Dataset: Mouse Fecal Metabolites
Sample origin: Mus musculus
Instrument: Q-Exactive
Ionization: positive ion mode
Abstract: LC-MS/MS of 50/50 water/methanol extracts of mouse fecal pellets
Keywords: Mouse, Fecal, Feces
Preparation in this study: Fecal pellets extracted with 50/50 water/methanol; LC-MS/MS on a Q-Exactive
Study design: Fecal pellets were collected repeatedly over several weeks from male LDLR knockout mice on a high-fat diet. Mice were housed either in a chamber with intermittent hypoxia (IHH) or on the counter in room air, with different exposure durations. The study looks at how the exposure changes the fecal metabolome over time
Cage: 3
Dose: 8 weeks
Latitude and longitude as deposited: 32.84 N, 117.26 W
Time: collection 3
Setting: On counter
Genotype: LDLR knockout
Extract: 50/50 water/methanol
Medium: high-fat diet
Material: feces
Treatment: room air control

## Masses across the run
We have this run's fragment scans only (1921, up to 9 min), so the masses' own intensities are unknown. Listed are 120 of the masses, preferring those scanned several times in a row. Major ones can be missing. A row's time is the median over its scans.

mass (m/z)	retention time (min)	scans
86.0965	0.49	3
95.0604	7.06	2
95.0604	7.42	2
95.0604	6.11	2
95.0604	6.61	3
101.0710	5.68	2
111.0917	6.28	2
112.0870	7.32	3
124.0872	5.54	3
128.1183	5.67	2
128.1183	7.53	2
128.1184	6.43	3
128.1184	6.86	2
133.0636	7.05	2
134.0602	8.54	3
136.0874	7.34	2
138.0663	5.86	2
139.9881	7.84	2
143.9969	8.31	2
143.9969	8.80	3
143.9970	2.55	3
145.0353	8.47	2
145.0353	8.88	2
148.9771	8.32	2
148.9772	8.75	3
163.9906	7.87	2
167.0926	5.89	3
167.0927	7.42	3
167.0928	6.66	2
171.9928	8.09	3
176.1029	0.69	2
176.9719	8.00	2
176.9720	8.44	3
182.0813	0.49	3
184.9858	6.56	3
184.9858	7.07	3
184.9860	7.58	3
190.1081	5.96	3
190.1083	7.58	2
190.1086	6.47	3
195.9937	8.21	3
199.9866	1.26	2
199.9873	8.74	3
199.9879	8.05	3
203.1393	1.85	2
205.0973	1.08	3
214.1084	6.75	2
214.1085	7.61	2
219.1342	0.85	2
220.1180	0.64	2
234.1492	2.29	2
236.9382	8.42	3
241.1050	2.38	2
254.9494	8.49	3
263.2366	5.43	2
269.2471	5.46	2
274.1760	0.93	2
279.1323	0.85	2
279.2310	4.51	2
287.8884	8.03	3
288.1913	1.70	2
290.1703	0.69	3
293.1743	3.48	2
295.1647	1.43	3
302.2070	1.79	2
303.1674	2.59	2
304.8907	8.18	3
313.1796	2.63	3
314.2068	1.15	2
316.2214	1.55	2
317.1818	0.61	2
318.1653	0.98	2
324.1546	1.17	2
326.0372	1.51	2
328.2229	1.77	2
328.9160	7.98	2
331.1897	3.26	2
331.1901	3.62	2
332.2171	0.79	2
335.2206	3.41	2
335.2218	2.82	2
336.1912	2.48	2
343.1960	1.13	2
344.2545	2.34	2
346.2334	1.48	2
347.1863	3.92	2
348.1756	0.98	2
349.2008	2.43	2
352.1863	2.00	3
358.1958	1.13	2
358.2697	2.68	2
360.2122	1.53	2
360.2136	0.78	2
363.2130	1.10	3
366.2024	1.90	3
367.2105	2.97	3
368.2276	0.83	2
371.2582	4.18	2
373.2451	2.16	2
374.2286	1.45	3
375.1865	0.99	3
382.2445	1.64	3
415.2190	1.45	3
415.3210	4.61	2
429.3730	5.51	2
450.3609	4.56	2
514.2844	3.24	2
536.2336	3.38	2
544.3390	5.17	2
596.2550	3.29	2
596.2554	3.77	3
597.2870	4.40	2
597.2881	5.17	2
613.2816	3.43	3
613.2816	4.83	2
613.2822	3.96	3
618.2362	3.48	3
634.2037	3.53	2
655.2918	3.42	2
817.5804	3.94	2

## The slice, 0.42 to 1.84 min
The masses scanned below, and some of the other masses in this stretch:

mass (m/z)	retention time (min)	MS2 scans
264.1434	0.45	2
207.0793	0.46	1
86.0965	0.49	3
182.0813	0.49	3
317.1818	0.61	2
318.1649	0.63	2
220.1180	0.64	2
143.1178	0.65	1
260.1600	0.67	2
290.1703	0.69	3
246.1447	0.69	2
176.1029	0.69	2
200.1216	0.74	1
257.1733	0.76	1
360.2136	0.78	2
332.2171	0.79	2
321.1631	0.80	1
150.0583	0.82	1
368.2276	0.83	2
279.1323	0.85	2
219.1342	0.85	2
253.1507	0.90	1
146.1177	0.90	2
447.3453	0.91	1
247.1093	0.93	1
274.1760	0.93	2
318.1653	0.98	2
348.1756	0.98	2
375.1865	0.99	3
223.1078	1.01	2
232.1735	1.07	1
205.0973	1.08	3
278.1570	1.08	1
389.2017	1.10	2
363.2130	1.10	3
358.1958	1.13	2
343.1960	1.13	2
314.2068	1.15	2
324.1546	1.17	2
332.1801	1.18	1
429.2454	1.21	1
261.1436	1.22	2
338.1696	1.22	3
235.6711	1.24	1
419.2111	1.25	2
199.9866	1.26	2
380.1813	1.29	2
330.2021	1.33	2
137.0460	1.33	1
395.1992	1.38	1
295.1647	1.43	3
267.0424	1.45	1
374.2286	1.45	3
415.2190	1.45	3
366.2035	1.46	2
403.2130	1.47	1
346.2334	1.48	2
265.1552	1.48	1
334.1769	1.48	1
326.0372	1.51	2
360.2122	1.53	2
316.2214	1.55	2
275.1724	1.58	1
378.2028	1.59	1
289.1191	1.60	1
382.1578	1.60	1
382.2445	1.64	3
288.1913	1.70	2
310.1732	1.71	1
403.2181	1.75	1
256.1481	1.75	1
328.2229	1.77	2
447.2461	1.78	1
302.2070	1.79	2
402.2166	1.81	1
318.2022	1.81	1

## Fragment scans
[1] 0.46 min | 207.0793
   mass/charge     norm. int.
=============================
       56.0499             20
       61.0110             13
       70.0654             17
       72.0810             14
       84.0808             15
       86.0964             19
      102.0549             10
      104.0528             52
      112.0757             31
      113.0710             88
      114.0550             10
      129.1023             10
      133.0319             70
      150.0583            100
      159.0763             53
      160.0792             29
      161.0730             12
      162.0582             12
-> [M+H]+, C7H14N2O3S, CSCCC(NC(=O)CN)C(=O)O, Glycyl-dl-methionine [level 2] No standard was run, so an isomer is possible.
Assigned peaks:
159.0763 C6H11N2O3+ loss of CH4S
150.0583 C5H12NO2S+ loss of C2H3NO
133.0319 C5H9O2S+ loss of C2H6N2O
129.1023 C6H13N2O+ loss of CH2O2S
114.0550 C5H8NO2+ loss of C2H7NOS
113.0710 C5H9N2O+ loss of C2H6O2S
112.0757 C6H10NO+ loss of CH5NO2S
104.0528 C4H10NS+
102.0549 C4H8NO2+
86.0964 C5H12N+
84.0808 C5H10N+
72.0810 C4H10N+
70.0654 C4H8N+
61.0110 C2H5S+
56.0499 C3H6N+

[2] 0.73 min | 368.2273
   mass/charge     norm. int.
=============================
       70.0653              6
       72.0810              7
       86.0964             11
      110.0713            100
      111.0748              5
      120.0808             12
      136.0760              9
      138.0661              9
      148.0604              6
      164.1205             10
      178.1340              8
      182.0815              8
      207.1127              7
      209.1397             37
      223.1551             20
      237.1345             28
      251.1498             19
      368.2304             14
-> C17H30N5O4+; most likely C17H29N5O4 as [M+H]+. No structure assigned. Estimated probability 0.98.
Assigned peaks:
368.2304 C17H30N5O4+ (precursor)
251.1498 C12H19N4O2+
237.1345 C11H17N4O2+
223.1551 C11H19N4O+
209.1397 C10H17N4O+
207.1127 C11H15N2O2+
182.0815 C9H12NO3+
178.1340 C10H16N3+
164.1205 C11H16O+•
148.0604 C5H10NO4+
138.0661 C6H8N3O+
136.0760 C8H10NO+
120.0808 C8H10N+
110.0713 C5H8N3+
86.0964 C5H12N+
72.0810 C4H10N+
70.0653 C4H8N+
Chance of each structure for C17H29N5O4 [M+H]+:
CCC(C)C(NC(=O)C(NC(=O)C(N)Cc1cnc[nH]1)C(C)C)C(=O)O: 17%
CC(C)CC(NC(=O)C(NC(=O)C(N)Cc1cnc[nH]1)C(C)C)C(=O)O: 6%
none of these: 77%

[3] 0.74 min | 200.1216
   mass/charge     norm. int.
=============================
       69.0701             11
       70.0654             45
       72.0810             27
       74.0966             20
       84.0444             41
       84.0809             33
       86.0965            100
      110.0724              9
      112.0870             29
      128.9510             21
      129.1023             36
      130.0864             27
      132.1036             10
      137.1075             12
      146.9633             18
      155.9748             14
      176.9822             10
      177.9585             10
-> Small ions: 137.1075 C8H13N2+, 86.0965 C5H12N+, 84.0809 C5H10N+, 74.0966 C4H12N+, 72.0810 C4H10N+, 70.0654 C4H8N+, 69.0701 C5H9+. Commonly read as 86.0965 (leucine or isoleucine immonium), 84.0809 (lysine or pipecolate immonium), 70.0654 (proline immonium), though other structures fit.

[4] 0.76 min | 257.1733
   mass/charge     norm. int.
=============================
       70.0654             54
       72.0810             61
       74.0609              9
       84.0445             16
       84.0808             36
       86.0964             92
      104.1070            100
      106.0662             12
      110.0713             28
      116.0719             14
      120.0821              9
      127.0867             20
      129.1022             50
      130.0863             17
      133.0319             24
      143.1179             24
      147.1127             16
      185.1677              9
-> Small ions: 106.0662 C7H8N+, 104.1070 C5H14NO+, 86.0964 C5H12N+, 84.0808 C5H10N+, 72.0810 C4H10N+, 70.0654 C4H8N+. Commonly read as 104.1070 (choline), 84.0808 (lysine or pipecolate immonium), 70.0654 (proline immonium), though other structures fit.

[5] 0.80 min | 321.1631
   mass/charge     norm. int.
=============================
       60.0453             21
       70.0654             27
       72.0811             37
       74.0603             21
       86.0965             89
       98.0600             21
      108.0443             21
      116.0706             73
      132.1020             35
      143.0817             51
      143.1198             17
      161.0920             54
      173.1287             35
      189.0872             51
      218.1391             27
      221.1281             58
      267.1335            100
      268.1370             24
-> C13H25N2O7+; most likely C13H24N2O7 as [M+H]+. No structure assigned. Estimated probability 0.88.
Assigned peaks:
267.1335 C13H19N2O4+ loss of 3 H2O
221.1281 C12H17N2O2+
218.1391 C10H20NO4+
189.0872 C7H13N2O4+
173.1287 C8H17N2O2+
161.0920 C6H13N2O3+
143.0817 C6H11N2O2+
132.1020 C6H14NO2+
116.0706 C5H10NO2+
108.0443 C6H6NO+
98.0600 C5H8NO+
86.0965 C5H12N+
74.0603 C3H8NO+
72.0811 C4H10N+
70.0654 C4H8N+
60.0453 C2H6NO+

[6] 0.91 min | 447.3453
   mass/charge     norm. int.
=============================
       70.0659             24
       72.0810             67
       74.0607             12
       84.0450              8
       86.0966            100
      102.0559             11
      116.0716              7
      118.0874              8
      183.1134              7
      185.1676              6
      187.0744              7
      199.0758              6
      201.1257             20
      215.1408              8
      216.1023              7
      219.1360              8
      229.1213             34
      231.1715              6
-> Small ions: 116.0716 C5H10NO2+, 102.0559 C4H8NO2+, 86.0966 C5H12N+, 84.0450 C4H6NO+, 74.0607 C3H8NO+, 72.0810 C4H10N+, 70.0659 C4H8N+. Commonly read as 86.0966 (leucine or isoleucine immonium), 70.0659 (proline immonium), though other structures fit.

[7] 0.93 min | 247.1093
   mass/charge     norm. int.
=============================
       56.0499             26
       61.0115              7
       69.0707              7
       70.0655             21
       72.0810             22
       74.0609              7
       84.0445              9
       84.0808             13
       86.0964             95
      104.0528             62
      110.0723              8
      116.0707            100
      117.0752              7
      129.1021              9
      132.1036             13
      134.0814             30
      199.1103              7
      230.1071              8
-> [M+H]+ of C10H18N2O3S; a weak lead is Methionylproline, CSCCC(N)C(=O)N1CCCC1C(=O)O or something close to it. Estimated probability 0.70.
Assigned peaks:
134.0814 C5H12NO3+
129.1021 C6H13N2O+
116.0707 C5H10NO2+
104.0528 C4H10NS+
86.0964 C5H12N+
84.0808 C5H10N+
84.0445 C4H6NO+
74.0609 C3H8NO+
72.0810 C4H10N+
70.0655 C4H8N+
69.0707 C5H9+
61.0115 C2H5S+
56.0499 C3H6N+

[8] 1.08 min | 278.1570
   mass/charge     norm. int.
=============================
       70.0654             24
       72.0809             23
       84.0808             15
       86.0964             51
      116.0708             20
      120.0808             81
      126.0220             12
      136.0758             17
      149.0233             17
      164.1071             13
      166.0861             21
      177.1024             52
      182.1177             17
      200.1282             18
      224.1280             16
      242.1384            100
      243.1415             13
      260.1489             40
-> Small ions: 120.0808 C8H10N+, 86.0964 C5H12N+, 84.0808 C5H10N+, 72.0809 C4H10N+, 70.0654 C4H8N+. Commonly read as 120.0808 (phenylalanine immonium), 86.0964 (leucine or isoleucine immonium), 84.0808 (lysine or pipecolate immonium), though other structures fit.

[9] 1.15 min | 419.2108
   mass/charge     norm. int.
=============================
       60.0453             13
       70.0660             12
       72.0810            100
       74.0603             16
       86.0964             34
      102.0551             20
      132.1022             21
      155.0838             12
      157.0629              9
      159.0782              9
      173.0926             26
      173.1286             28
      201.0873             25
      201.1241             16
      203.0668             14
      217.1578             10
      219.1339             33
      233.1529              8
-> Small ions: 132.1022 C6H14NO2+, 102.0551 C4H8NO2+, 86.0964 C5H12N+, 74.0603 C3H8NO+, 72.0810 C4H10N+, 70.0660 C4H8N+, 60.0453 C2H6NO+. Commonly read as 86.0964 (leucine or isoleucine immonium), though other structures fit.

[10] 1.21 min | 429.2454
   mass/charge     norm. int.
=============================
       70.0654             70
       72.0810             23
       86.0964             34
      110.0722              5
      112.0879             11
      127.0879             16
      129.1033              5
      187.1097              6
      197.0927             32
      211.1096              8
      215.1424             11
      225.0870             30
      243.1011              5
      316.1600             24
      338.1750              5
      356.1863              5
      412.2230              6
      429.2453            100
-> Best ion formula, uncertain: C18H33N6O6+. This scan alone may not settle the call. Estimated probability 0.71.
Assigned peaks:
429.2453 C18H33N6O6+ (precursor)
316.1600 C12H22N5O5+
211.1096 C13H13N3+•
197.0927 C9H13N2O3+
129.1033 C6H13N2O+
110.0722 C5H8N3+
86.0964 C5H12N+
72.0810 C4H10N+
70.0654 C4H8N+

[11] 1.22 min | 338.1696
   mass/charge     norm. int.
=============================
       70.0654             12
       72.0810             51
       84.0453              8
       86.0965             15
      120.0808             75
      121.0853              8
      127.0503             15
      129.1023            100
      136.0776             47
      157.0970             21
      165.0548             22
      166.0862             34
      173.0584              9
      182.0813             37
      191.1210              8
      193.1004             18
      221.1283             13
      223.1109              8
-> [M+H]+ of C16H23N3O5; a weak lead is Val-Gly-Tyr, CC(C)C(N)C(=O)NCC(=O)NC(Cc1ccc(O)cc1)C(=O)O or something close to it. Estimated probability 0.52.
Assigned peaks:
221.1283 C12H17N2O2+
193.1004 C15H13+
182.0813 C9H12NO3+
166.0862 C9H12NO2+
165.0548 C9H9O3+
157.0970 C7H13N2O2+
129.1023 C6H13N2O+
127.0503 C5H7N2O2+
120.0808 C8H10N+
86.0965 C5H12N+
84.0453 C4H6NO+
72.0810 C4H10N+
70.0654 C4H8N+
Chance of each structure for C16H23N3O5 [M+H]+:
Val-Gly-Tyr, CC(C)C(N)C(=O)NCC(=O)NC(Cc1ccc(O)cc1)C(=O)O: 34%
Gly-Val-Tyr, CC(C)C(NC(=O)CN)C(=O)NC(Cc1ccc(O)cc1)C(=O)O: 8%
none of these: 58%

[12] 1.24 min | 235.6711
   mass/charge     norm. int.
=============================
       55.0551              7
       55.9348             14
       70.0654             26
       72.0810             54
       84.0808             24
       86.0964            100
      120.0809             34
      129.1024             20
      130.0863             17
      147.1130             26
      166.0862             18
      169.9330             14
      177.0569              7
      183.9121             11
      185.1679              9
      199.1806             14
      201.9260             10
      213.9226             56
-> Unknown.

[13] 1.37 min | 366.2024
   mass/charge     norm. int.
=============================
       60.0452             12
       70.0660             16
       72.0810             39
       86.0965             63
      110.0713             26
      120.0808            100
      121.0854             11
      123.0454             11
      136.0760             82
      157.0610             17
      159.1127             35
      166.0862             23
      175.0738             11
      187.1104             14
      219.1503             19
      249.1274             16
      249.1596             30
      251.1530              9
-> [M+H]+ of C18H27N3O5; a weak lead is Leu-Tyr-Ala, CC(C)CC(N)C(=O)NC(Cc1ccc(O)cc1)C(=O)NC(C)C(=O)O or something close to it. Estimated probability 0.51.
Assigned peaks:
251.1530 C17H19N2+
249.1596 C14H21N2O2+
249.1274 C16H15N3+•
219.1503 C13H19N2O+
187.1104 C11H13N3+•
175.0738 C9H9N3O+•
166.0862 C9H12NO2+
159.1127 C7H15N2O2+
157.0610 C6H9N2O3+
136.0760 C8H10NO+
120.0808 C8H10N+
110.0713 C5H8N3+
86.0965 C5H12N+
72.0810 C4H10N+
70.0660 C4H8N+
60.0452 C2H6NO+
Chance of each structure for C18H27N3O5 [M+H]+:
Leu-Tyr-Ala, CC(C)CC(N)C(=O)NC(Cc1ccc(O)cc1)C(=O)NC(C)C(=O)O: 10%
Ile-Tyr-Ala, CCC(C)C(N)C(=O)NC(Cc1ccc(O)cc1)C(=O)NC(C)C(=O)O: 6%
none of these: 84%

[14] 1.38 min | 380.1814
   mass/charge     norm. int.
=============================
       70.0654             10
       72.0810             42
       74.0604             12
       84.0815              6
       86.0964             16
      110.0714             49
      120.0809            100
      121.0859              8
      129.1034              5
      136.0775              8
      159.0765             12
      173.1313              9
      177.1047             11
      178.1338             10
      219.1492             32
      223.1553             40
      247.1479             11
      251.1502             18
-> [M+H]+ of C18H25N3O6; a weak lead is Val-Phe-Asp, CC(C)C(N)C(=O)NC(Cc1ccccc1)C(=O)NC(CC(=O)O)C(=O)O or something close to it. Estimated probability 0.69. Class: Polypeptides.
Assigned peaks:
219.1492 C13H19N2O+
178.1338 C10H16N3+
159.0765 C6H11N2O3+
120.0809 C8H10N+
110.0714 C5H8N3+
86.0964 C5H12N+
84.0815 C5H10N+
74.0604 C3H8NO+
72.0810 C4H10N+
70.0654 C4H8N+

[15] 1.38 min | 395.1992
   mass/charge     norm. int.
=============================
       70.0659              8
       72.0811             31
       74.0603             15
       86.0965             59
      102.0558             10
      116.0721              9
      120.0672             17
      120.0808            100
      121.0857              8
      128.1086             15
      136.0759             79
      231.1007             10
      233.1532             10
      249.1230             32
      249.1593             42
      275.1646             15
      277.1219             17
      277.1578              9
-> Small ions: 120.0808 C8H10N+, 102.0558 C4H8NO2+, 86.0965 C5H12N+, 74.0603 C3H8NO+, 72.0811 C4H10N+, 70.0659 C4H8N+. Commonly read as 120.0808 (phenylalanine immonium), 86.0965 (leucine or isoleucine immonium), though other structures fit. Ranked ion formulas (unconfirmed): C20H31N2O4S+ 0.23.

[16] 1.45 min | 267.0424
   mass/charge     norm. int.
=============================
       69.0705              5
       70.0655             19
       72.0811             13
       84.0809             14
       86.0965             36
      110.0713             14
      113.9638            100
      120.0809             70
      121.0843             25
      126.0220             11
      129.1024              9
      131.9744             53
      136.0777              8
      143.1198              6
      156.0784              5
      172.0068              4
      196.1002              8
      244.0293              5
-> Probably not a sample metabolite as such: iron adduct ion, FeC10H15N2O3+. Estimated probability 0.51.

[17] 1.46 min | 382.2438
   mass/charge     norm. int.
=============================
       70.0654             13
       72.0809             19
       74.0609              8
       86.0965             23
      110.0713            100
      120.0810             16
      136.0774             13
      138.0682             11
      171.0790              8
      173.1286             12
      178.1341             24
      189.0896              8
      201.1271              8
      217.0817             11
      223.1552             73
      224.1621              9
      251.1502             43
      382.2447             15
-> [M+H]+ of C18H31N5O4; a weak lead is CCC(C)C(NC(=O)C(Cc1cnc[nH]1)NC(=O)C(N)CC(C)C)C(=O)O or something close to it. Estimated probability 0.52.
Assigned peaks:
382.2447 C18H32N5O4+ (precursor)
251.1502 C12H19N4O2+
223.1552 C11H19N4O+
217.0817 C6H11N5O4+•
201.1271 C14H17O+
178.1341 C10H16N3+
173.1286 C8H17N2O2+
138.0682 C8H10O2+•
120.0810 C8H10N+
110.0713 C5H8N3+
86.0965 C5H12N+
74.0609 C3H8NO+
72.0809 C4H10N+
70.0654 C4H8N+

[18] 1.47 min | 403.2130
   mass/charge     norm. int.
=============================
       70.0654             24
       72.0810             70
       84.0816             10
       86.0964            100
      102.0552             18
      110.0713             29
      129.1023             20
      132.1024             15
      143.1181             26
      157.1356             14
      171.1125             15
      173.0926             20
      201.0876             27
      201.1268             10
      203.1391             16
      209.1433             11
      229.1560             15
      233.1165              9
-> Small ions: 132.1024 C6H14NO2+, 102.0552 C4H8NO2+, 86.0964 C5H12N+, 84.0816 C5H10N+, 72.0810 C4H10N+, 70.0654 C4H8N+. Commonly read as 86.0964 (leucine or isoleucine immonium), 70.0654 (proline immonium), though other structures fit.

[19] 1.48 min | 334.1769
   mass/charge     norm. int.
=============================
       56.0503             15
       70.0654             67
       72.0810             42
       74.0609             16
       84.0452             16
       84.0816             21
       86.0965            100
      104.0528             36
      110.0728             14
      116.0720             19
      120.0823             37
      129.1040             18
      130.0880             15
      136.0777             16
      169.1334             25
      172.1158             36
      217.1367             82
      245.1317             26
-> C14H28N3O4S+; most likely C14H27N3O4S as [M+H]+. No structure assigned. Estimated probability 0.74.
Assigned peaks:
245.1317 C11H21N2O2S+ loss of C3H7NO2
217.1367 C10H21N2OS+
172.1158 C9H18NS+
169.1334 C9H17N2O+
104.0528 C4H10NS+
86.0965 C5H12N+
84.0816 C5H10N+
84.0452 C4H6NO+
74.0609 C3H8NO+
72.0810 C4H10N+
70.0654 C4H8N+
56.0503 C3H6N+

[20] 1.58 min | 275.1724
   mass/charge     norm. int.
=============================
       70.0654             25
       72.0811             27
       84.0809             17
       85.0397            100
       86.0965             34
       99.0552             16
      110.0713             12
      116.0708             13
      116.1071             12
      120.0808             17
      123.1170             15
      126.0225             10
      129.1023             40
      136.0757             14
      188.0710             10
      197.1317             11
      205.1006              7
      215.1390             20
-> Small ions: 123.1170 C9H15+, 120.0808 C8H10N+, 116.0708 C5H10NO2+, 99.0552 C4H7N2O+, 86.0965 C5H12N+, 85.0397 C3H5N2O+, 84.0809 C5H10N+, 72.0811 C4H10N+, 70.0654 C4H8N+. Commonly read as 120.0808 (phenylalanine immonium), 86.0965 (leucine or isoleucine immonium), 84.0809 (lysine or pipecolate immonium), though other structures fit.

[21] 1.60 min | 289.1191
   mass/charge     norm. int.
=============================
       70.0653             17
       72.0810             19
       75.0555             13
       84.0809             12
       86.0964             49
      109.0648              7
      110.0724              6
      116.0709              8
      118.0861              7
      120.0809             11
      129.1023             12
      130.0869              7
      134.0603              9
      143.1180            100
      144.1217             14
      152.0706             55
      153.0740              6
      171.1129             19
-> Small ions: 130.0869 C6H12NO2+, 120.0809 C8H10N+, 118.0861 C5H12NO2+, 116.0709 C5H10NO2+, 86.0964 C5H12N+, 84.0809 C5H10N+, 75.0555 C2H7N2O+, 72.0810 C4H10N+, 70.0653 C4H8N+. Commonly read as 86.0964 (leucine or isoleucine immonium), 70.0653 (proline immonium), though other structures fit. Ranked ion formulas (unconfirmed): C15H17N2O4+ 0.31.

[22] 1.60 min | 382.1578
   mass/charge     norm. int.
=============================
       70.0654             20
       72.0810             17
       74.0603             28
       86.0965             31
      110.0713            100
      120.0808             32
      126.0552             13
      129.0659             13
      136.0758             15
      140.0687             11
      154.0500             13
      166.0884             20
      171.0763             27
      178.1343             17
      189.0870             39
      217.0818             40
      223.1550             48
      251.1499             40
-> [M+H]+ of C17H23N3O7; a weak lead is Asp-Thr-Phe, CC(O)C(NC(=O)C(N)CC(=O)O)C(=O)NC(Cc1ccccc1)C(=O)O or something close to it. Estimated probability 0.53.
Assigned peaks:
217.0818 C8H13N2O5+
189.0870 C7H13N2O4+
178.1343 C10H16N3+
171.0763 C7H11N2O3+
154.0500 C7H8NO3+
136.0758 C8H10NO+
129.0659 C5H9N2O2+
126.0552 C6H8NO2+
120.0808 C8H10N+
110.0713 C5H8N3+
86.0965 C5H12N+
74.0603 C3H8NO+
72.0810 C4H10N+
70.0654 C4H8N+

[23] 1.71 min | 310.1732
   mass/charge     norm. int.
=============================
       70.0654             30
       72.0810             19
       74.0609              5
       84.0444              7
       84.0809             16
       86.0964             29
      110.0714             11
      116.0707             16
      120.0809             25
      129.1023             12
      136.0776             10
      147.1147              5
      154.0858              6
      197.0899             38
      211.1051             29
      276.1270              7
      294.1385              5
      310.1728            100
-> C13H25N3NaO4+; most likely C13H25N3O4 as [M+Na]+. No structure assigned. Estimated probability 0.89.
Assigned peaks:
310.1728 C13H25N3NaO4+ (precursor)
211.1051 C8H16N2NaO3+ loss of C5H9NO
197.0899 C7H14N2NaO3+
154.0858 C8H12NO2+
129.1023 C6H13N2O+
120.0809 C8H10N+
116.0707 C5H10NO2+
110.0714 C5H8N3+
86.0964 C5H12N+
84.0809 C5H10N+
84.0444 C4H6NO+
74.0609 C3H8NO+
72.0810 C4H10N+
70.0654 C4H8N+
Chance of each structure for C13H25N3O4 [M+Na]+:
Ile-Gly-Val, CCC(C)C(N)C(=O)NCC(=O)NC(C(=O)O)C(C)C: 13%
none of these: 87%

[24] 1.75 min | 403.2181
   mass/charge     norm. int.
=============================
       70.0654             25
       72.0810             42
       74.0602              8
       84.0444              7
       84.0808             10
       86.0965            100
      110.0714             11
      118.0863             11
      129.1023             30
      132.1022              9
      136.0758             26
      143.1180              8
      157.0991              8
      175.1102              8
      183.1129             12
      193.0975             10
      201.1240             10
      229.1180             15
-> Best ion formula, uncertain: C17H31N4O7+. This scan alone may not settle the call. Estimated probability 0.73.
Assigned peaks:
229.1180 C10H17N2O4+
201.1240 C9H17N2O3+
193.0975 C10H13N2O2+
183.1129 C9H15N2O2+
143.1180 C7H15N2O+
136.0758 C8H10NO+
132.1022 C6H14NO2+
129.1023 C6H13N2O+
118.0863 C5H12NO2+
110.0714 C5H8N3+
86.0965 C5H12N+
84.0808 C5H10N+
84.0444 C4H6NO+
74.0602 C3H8NO+
72.0810 C4H10N+
70.0654 C4H8N+

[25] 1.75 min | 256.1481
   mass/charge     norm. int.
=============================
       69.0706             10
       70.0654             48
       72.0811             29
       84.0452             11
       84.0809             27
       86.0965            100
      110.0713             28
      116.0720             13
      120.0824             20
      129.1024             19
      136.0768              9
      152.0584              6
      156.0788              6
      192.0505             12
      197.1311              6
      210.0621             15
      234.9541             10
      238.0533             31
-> Small ions: 86.0965 C5H12N+, 84.0809 C5H10N+, 84.0452 C4H6NO+, 72.0811 C4H10N+, 70.0654 C4H8N+, 69.0706 C5H9+. Commonly read as 86.0965 (leucine or isoleucine immonium), 84.0809 (lysine or pipecolate immonium), 70.0654 (proline immonium), though other structures fit.

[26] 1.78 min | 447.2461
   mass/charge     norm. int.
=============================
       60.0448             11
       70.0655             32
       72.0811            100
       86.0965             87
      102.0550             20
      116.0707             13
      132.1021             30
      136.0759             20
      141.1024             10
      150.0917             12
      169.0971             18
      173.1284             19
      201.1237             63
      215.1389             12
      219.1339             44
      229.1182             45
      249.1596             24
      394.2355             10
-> C19H35N4O8+; most likely C19H34N4O8 as [M+H]+. No structure assigned. Estimated probability 0.80.
Assigned peaks:
249.1596 C14H21N2O2+
229.1182 C10H17N2O4+
219.1339 C9H19N2O4+
215.1389 C10H19N2O3+
201.1237 C9H17N2O3+
173.1284 C8H17N2O2+
169.0971 C8H13N2O2+
150.0917 C9H12NO+
141.1024 C7H13N2O+
136.0759 C8H10NO+
132.1021 C6H14NO2+
116.0707 C5H10NO2+
102.0550 C4H8NO2+
86.0965 C5H12N+
72.0811 C4H10N+
70.0655 C4H8N+
60.0448 C2H6NO+

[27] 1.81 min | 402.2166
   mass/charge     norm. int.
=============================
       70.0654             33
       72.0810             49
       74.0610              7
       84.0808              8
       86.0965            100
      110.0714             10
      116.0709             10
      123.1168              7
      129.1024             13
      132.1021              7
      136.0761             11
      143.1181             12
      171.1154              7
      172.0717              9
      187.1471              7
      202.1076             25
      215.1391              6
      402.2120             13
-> Small ions: 136.0761 C8H10NO+, 123.1168 C9H15+, 116.0709 C5H10NO2+, 86.0965 C5H12N+, 84.0808 C5H10N+, 74.0610 C3H8NO+, 72.0810 C4H10N+, 70.0654 C4H8N+. Commonly read as 86.0965 (leucine or isoleucine immonium), 70.0654 (proline immonium), though other structures fit.

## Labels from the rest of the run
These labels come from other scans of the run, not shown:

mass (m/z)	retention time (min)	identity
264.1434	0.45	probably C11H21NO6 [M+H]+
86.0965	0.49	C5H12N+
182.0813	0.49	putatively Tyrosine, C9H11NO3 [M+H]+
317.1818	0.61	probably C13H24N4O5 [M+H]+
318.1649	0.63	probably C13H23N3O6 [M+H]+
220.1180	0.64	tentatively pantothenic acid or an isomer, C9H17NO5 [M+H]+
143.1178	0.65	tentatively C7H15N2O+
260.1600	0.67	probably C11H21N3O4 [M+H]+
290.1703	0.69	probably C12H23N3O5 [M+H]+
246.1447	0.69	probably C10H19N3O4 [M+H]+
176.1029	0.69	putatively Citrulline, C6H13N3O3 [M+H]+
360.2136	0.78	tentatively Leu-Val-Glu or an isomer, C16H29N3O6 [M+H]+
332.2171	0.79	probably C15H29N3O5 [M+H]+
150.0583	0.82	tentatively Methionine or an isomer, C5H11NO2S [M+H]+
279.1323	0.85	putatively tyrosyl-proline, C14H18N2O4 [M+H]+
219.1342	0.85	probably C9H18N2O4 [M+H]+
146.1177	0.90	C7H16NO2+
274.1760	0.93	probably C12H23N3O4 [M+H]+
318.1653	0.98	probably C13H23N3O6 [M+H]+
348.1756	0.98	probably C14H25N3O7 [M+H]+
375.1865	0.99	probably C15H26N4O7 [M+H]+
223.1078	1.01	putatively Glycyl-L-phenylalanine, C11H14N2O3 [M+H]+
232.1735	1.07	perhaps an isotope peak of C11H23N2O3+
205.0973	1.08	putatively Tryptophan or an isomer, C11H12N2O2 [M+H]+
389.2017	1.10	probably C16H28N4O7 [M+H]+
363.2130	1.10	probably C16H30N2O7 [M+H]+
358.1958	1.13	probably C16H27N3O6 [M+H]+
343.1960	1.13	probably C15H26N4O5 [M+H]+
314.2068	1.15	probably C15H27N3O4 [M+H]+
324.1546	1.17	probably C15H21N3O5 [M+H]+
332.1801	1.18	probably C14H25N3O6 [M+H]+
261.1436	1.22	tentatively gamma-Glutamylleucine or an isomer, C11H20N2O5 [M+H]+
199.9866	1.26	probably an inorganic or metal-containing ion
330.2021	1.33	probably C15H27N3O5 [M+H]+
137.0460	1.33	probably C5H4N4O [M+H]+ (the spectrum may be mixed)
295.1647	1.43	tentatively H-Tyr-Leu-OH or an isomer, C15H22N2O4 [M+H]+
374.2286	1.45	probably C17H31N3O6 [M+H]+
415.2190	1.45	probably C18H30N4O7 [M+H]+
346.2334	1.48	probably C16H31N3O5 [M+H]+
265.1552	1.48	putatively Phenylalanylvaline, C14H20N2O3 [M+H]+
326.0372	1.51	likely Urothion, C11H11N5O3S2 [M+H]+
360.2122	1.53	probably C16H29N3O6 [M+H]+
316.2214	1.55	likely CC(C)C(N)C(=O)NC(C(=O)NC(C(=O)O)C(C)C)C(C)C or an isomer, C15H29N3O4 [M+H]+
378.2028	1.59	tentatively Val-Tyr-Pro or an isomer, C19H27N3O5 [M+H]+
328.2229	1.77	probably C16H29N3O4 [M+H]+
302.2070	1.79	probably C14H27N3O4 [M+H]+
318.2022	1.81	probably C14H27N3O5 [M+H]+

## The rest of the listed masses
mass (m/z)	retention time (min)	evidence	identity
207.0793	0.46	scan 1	putatively Glycyl-dl-methionine, C7H14N2O3S [M+H]+
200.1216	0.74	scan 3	unknown
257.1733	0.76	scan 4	unknown
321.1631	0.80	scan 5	probably C13H24N2O7 [M+H]+
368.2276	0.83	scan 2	probably C17H29N5O4 [M+H]+
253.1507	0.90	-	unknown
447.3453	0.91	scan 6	unknown
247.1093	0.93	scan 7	tentatively Methionylproline or an isomer, C10H18N2O3S [M+H]+
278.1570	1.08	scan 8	unknown
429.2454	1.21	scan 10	tentatively C18H33N6O6+
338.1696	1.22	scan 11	tentatively Val-Gly-Tyr or an isomer, C16H23N3O5 [M+H]+
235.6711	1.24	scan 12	unknown
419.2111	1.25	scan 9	unknown
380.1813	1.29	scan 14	tentatively Val-Phe-Asp or an isomer, C18H25N3O6 [M+H]+
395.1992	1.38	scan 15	unknown
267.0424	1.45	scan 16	probably an iron adduct ion
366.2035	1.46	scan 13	tentatively Leu-Tyr-Ala or an isomer, C18H27N3O5 [M+H]+
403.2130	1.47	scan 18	unknown
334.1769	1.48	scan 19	probably C14H27N3O4S [M+H]+
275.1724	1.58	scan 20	unknown
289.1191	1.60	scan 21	unknown
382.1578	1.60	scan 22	tentatively Asp-Thr-Phe or an isomer, C17H23N3O7 [M+H]+
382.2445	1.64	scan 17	tentatively CCC(C)C(NC(=O)C(Cc1cnc[nH]1)NC(=O)C(N)CC(C)C)C(=O)O or an isomer, C18H31N5O4 [M+H]+
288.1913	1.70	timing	probably [M+H]+ of the molecule that gives 310.1732 (C13H25N3O4)
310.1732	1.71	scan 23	probably C13H25N3O4 [M+Na]+
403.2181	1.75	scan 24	tentatively C17H31N4O7+
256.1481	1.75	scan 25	unknown
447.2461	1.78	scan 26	probably C19H34N4O8 [M+H]+
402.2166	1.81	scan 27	unknown

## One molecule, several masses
- At 1.71 min, 2 masses probably come from one molecule, C13H25N3O4: 310.1732 [M+Na]+ and 288.1913 [M+H]+.